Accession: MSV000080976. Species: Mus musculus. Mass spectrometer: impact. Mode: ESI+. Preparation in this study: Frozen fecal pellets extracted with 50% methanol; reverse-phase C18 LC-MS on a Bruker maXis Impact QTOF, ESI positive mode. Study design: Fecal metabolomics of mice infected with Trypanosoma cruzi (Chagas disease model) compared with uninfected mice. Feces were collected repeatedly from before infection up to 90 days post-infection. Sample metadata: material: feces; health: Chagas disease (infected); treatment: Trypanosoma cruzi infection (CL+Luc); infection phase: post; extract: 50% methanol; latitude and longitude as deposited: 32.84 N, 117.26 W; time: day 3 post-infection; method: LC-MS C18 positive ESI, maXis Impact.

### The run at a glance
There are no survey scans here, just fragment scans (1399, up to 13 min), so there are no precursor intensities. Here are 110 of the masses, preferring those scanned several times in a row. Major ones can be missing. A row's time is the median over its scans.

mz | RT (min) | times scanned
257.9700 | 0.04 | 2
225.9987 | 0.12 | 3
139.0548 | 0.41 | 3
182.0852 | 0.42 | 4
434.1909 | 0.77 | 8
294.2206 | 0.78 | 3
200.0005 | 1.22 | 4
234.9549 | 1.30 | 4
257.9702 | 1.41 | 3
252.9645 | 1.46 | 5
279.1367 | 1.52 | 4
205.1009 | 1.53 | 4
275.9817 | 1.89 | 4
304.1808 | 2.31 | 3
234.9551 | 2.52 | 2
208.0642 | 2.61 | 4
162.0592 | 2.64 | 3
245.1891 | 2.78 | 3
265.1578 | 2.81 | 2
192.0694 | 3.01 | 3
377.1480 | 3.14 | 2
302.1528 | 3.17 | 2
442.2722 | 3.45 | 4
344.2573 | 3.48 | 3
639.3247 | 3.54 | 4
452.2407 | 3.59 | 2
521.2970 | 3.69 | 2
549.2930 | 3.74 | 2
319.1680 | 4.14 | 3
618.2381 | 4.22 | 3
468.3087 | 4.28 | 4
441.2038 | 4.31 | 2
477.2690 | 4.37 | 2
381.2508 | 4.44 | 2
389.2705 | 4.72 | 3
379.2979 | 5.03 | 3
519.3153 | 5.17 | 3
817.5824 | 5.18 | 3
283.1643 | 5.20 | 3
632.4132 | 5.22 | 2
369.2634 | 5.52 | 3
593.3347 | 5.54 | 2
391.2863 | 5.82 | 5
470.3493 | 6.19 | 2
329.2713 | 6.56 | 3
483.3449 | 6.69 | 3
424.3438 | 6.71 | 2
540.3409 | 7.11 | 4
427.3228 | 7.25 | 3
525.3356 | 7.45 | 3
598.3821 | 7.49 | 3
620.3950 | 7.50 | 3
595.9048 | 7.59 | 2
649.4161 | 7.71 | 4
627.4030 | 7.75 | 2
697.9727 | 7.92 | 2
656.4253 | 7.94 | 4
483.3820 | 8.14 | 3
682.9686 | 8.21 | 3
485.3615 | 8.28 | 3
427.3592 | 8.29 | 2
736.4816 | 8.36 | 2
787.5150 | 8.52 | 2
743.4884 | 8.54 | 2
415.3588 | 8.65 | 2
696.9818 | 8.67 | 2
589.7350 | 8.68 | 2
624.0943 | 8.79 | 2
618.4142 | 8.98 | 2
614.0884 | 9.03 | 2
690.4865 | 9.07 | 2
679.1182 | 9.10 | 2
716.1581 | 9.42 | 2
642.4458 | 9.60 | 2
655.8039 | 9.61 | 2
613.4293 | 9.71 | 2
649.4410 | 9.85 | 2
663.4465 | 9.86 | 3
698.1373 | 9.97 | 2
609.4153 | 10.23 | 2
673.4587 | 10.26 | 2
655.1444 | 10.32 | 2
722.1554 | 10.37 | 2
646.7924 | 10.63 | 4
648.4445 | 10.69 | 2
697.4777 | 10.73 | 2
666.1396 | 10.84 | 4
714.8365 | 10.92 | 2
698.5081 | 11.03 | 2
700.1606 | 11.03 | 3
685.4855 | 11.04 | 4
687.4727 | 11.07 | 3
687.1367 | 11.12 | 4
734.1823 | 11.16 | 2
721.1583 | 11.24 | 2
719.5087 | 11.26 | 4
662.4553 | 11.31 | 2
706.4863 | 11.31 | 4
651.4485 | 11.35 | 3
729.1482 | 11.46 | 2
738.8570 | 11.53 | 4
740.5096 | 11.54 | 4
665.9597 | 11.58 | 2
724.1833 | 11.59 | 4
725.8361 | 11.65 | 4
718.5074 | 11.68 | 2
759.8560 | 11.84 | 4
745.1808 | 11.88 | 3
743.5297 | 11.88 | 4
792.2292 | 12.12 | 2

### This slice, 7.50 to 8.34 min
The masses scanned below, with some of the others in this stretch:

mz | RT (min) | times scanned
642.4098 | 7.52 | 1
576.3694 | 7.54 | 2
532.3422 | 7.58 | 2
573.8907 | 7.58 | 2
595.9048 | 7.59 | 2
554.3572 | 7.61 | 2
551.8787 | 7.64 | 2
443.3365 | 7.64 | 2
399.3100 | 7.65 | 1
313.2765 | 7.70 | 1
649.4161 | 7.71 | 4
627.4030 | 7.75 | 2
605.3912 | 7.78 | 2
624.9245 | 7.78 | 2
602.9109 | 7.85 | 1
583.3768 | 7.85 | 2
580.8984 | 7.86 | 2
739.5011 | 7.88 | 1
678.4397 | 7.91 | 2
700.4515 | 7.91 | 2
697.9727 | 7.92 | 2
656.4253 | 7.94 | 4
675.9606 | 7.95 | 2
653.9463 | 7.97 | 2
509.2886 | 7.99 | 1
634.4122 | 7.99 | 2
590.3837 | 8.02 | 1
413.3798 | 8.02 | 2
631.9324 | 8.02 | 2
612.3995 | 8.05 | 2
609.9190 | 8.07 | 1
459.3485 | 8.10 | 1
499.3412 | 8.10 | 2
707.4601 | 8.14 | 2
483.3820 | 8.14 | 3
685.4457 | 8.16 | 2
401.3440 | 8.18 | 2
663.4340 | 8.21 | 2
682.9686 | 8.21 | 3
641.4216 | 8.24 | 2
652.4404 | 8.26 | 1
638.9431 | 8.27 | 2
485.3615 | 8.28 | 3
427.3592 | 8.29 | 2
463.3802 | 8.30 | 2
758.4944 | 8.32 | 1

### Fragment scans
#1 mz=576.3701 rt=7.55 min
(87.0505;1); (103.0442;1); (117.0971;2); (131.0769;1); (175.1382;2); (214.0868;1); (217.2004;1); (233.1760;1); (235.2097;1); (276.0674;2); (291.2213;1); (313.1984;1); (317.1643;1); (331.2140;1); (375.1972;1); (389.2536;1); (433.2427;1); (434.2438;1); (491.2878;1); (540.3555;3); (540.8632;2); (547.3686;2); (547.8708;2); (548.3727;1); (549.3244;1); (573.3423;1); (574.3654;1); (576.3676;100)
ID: No confident formula. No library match.

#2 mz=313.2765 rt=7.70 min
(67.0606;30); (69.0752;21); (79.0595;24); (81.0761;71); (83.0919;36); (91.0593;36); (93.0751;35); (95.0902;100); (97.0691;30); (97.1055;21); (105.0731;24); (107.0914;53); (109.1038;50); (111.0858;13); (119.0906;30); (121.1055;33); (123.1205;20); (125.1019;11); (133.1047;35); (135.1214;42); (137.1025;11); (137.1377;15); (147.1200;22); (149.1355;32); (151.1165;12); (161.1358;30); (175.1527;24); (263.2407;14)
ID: Tentative composition C19H37O3+. A better scan would help confirm this. Some main peaks are unassigned, so the spectrum may be mixed.

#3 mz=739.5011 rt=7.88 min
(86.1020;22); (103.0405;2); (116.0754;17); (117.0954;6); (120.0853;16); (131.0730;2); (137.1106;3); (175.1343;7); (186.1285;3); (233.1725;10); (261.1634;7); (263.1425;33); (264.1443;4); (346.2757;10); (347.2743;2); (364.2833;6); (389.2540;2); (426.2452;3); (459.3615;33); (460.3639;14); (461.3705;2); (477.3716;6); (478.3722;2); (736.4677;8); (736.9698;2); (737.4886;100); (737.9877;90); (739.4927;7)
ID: Tentative composition C42H67N4O7+. A better scan would help confirm this.

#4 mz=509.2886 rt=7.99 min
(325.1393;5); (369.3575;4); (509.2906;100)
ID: Tentative composition C29H42NaO6+. Another ion of the same compound would help confirm this.

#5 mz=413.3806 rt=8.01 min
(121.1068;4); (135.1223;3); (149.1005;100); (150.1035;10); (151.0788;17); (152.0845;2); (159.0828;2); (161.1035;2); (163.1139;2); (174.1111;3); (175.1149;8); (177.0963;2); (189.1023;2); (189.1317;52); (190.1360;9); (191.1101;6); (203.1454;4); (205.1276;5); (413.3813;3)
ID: Tentative composition C29H49O+. A better scan would help confirm this. Some main peaks are unassigned, so the spectrum may be mixed.

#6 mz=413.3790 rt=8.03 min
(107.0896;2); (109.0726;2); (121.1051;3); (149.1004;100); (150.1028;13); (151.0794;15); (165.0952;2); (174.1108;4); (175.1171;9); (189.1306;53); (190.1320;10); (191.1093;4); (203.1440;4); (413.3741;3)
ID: Tentative composition C29H49O+. A better scan would help confirm this. Some main peaks are unassigned, so the spectrum may be mixed.

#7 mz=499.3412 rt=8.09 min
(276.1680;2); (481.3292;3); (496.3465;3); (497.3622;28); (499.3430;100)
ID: Tentative composition C29H48NaO5+. A better scan would help confirm this.

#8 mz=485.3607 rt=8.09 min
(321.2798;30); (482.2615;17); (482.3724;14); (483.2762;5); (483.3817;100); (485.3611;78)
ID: Tentative composition C29H50NaO4+. Another ion of the same compound would help confirm this.

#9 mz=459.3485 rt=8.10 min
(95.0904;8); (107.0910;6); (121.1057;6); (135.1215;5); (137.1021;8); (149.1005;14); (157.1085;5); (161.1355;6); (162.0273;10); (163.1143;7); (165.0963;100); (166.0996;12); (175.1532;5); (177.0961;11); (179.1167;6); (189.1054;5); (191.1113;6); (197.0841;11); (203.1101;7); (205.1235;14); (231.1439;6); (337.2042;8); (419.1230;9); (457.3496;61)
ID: Ion formula C29H47O4+; adduct and structure open. A better scan would help confirm this. Some main peaks are unassigned, so the spectrum may be mixed.

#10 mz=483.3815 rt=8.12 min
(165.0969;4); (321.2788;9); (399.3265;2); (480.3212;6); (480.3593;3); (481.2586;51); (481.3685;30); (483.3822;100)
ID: Tentative composition C30H52NaO3+. A better scan would help confirm this.

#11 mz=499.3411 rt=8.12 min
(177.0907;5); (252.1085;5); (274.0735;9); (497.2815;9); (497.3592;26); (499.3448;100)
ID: Tentative composition C29H48NaO5+. A better scan would help confirm this.

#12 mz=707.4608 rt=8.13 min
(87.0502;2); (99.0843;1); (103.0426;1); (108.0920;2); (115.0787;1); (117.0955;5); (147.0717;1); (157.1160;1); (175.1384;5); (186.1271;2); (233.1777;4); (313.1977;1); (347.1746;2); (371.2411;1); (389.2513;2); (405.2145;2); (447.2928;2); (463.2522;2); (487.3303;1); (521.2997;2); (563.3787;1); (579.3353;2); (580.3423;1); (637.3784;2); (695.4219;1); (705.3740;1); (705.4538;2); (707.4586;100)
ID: Tentative composition C34H68NaO13+. A better scan would help confirm this. (p = 0.64).
Peaks:
637.3784: C29H58NaO13+ (C5H10 lost)
579.3353: C26H52NaO12+
521.2997: C23H46NaO11+
487.3303: C24H48NaO8+
463.2522: C20H40NaO10+
447.2928: C21H44NaO8+
405.2145: C17H34NaO9+
347.1746: C16H27O8+
313.1977: C24H25+
233.1777: C12H25O4+

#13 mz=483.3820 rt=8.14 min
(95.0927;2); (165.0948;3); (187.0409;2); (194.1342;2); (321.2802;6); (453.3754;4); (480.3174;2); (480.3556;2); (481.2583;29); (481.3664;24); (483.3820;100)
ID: Tentative composition C30H52NaO3+. A better scan would help confirm this.

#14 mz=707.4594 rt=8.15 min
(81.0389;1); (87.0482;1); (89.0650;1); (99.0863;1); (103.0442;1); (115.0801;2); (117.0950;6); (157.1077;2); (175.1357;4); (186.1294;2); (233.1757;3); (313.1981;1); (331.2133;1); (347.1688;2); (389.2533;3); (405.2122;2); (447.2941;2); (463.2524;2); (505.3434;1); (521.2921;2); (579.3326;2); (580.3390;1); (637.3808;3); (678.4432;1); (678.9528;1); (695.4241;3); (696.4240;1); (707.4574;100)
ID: Tentative composition C34H68NaO13+. A better scan would help confirm this.

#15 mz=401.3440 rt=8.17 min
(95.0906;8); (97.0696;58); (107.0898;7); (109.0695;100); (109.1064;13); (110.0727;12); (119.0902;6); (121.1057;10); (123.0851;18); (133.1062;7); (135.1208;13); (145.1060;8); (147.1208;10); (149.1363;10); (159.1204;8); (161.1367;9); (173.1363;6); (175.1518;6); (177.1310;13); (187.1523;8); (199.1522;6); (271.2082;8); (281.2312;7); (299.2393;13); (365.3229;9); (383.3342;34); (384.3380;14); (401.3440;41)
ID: Ion C27H45O2+, likely [M+H]+ of C27H44O2; structure open. Some main peaks are unassigned, so the spectrum may be mixed.

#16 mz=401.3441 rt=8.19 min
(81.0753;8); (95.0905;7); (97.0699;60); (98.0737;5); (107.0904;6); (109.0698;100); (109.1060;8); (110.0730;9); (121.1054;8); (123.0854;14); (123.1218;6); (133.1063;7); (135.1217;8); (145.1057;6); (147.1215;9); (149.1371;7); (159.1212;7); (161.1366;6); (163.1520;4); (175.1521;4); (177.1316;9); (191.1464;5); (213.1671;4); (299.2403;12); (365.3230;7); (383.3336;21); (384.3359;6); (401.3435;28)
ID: Ion C27H45O2+, likely [M+H]+ of C27H44O2; structure open. Some main peaks are unassigned, so the spectrum may be mixed.

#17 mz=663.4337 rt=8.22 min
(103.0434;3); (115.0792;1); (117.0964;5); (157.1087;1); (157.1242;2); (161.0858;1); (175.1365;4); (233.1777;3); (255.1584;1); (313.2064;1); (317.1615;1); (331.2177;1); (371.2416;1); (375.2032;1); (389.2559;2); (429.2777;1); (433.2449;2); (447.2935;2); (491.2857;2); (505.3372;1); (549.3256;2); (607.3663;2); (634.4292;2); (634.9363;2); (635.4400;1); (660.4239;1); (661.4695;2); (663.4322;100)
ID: Neutral losses: CO to 635.4400. By mass alone: 157.1242 C9H17O2+. No confident formula. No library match.

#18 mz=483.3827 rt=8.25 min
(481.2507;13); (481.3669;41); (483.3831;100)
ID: Tentative composition C30H52NaO3+. A better scan would help confirm this.

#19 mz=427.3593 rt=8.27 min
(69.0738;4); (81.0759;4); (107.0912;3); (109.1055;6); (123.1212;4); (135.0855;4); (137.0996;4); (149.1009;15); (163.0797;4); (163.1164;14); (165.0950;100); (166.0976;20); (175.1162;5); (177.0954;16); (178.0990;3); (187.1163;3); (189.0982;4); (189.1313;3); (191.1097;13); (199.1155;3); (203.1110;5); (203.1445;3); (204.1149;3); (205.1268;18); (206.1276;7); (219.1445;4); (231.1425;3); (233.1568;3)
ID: Tentative composition C29H47O2+. A better scan would help confirm this. Some main peaks are unassigned, so the spectrum may be mixed.

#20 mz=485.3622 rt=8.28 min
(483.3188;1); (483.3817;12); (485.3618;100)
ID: Ion formula C29H50NaO4+; adduct and structure open. Another ion of the same compound would help confirm this.

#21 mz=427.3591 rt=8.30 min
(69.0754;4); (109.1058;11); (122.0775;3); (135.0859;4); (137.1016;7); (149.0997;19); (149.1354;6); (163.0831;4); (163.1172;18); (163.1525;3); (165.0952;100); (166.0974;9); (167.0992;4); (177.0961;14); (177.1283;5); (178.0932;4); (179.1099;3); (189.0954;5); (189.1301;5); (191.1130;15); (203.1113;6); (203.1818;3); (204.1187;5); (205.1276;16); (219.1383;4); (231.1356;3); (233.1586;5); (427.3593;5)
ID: Ion formula C29H47O2+; adduct and structure open. A better scan would help confirm this. Some main peaks are unassigned, so the spectrum may be mixed.

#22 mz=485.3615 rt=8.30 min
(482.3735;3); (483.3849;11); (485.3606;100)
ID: Ion formula C29H50NaO4+; adduct and structure open. Another ion of the same compound would help confirm this.

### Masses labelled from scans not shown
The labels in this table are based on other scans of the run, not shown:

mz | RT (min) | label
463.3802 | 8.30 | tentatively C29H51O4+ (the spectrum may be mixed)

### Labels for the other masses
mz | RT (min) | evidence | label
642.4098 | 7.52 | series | likely a PEG-type polymer or detergent, one of a series 44.026 Da apart in neutral mass
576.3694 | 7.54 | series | likely a PEG-type polymer or detergent, one of a series 44.026 Da apart in neutral mass
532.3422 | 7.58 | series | likely a PEG-type polymer or detergent, one of a series 44.026 Da apart in neutral mass
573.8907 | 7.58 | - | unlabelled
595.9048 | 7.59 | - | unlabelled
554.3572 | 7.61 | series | likely a PEG-type polymer or detergent, one of a series 44.026 Da apart in neutral mass
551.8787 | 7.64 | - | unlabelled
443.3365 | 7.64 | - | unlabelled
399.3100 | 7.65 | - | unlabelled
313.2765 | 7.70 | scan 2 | tentatively C19H37O3+ (the spectrum may be mixed)
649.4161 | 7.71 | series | likely a PEG-type polymer or detergent, one of a series 44.026 Da apart in neutral mass
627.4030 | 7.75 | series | likely a PEG-type polymer or detergent, one of a series 44.026 Da apart in neutral mass
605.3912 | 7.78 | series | likely a PEG-type polymer or detergent, one of a series 44.026 Da apart in neutral mass
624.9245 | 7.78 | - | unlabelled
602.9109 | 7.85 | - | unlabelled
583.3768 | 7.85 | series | likely a PEG-type polymer or detergent, one of a series 44.026 Da apart in neutral mass
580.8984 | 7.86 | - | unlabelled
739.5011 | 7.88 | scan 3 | tentatively C42H67N4O7+
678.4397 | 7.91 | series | likely a PEG-type polymer or detergent, one of a series 44.026 Da apart in neutral mass
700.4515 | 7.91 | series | likely a PEG-type polymer or detergent, one of a series 44.026 Da apart in neutral mass
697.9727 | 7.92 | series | likely a PEG-type polymer or detergent, one of a series 44.026 Da apart in neutral mass
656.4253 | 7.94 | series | likely a PEG-type polymer or detergent, one of a series 44.026 Da apart in neutral mass
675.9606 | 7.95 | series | likely a PEG-type polymer or detergent, one of a series 44.026 Da apart in neutral mass
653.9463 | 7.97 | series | likely a PEG-type polymer or detergent, one of a series 44.026 Da apart in neutral mass
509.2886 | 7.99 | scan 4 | tentatively C29H42NaO6+
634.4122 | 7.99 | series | likely a PEG-type polymer or detergent, one of a series 44.026 Da apart in neutral mass
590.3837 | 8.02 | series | likely a PEG-type polymer or detergent, one of a series 44.026 Da apart in neutral mass
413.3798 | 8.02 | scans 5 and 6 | tentatively C29H49O+ (the spectrum may be mixed)
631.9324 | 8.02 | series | likely a PEG-type polymer or detergent, one of a series 44.026 Da apart in neutral mass
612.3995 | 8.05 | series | likely a PEG-type polymer or detergent, one of a series 44.026 Da apart in neutral mass
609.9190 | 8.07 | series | likely a PEG-type polymer or detergent, one of a series 44.026 Da apart in neutral mass
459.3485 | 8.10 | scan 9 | probably C29H47O4+ (the spectrum may be mixed)
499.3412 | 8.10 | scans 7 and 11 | tentatively C29H48NaO5+
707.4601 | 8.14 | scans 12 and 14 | tentatively C34H68NaO13+
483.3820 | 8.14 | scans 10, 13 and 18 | tentatively C30H52NaO3+
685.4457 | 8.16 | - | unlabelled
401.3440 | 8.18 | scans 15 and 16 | probably C27H44O2 [M+H]+ (the spectrum may be mixed)
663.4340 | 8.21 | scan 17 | unlabelled
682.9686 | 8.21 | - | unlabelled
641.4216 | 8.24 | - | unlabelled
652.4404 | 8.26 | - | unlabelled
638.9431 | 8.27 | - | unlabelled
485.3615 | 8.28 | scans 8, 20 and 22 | tentatively C29H50NaO4+
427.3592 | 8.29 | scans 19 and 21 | tentatively C29H47O2+ (the spectrum may be mixed)
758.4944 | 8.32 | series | likely a PEG-type polymer or detergent, one of a series 44.026 Da apart in neutral mass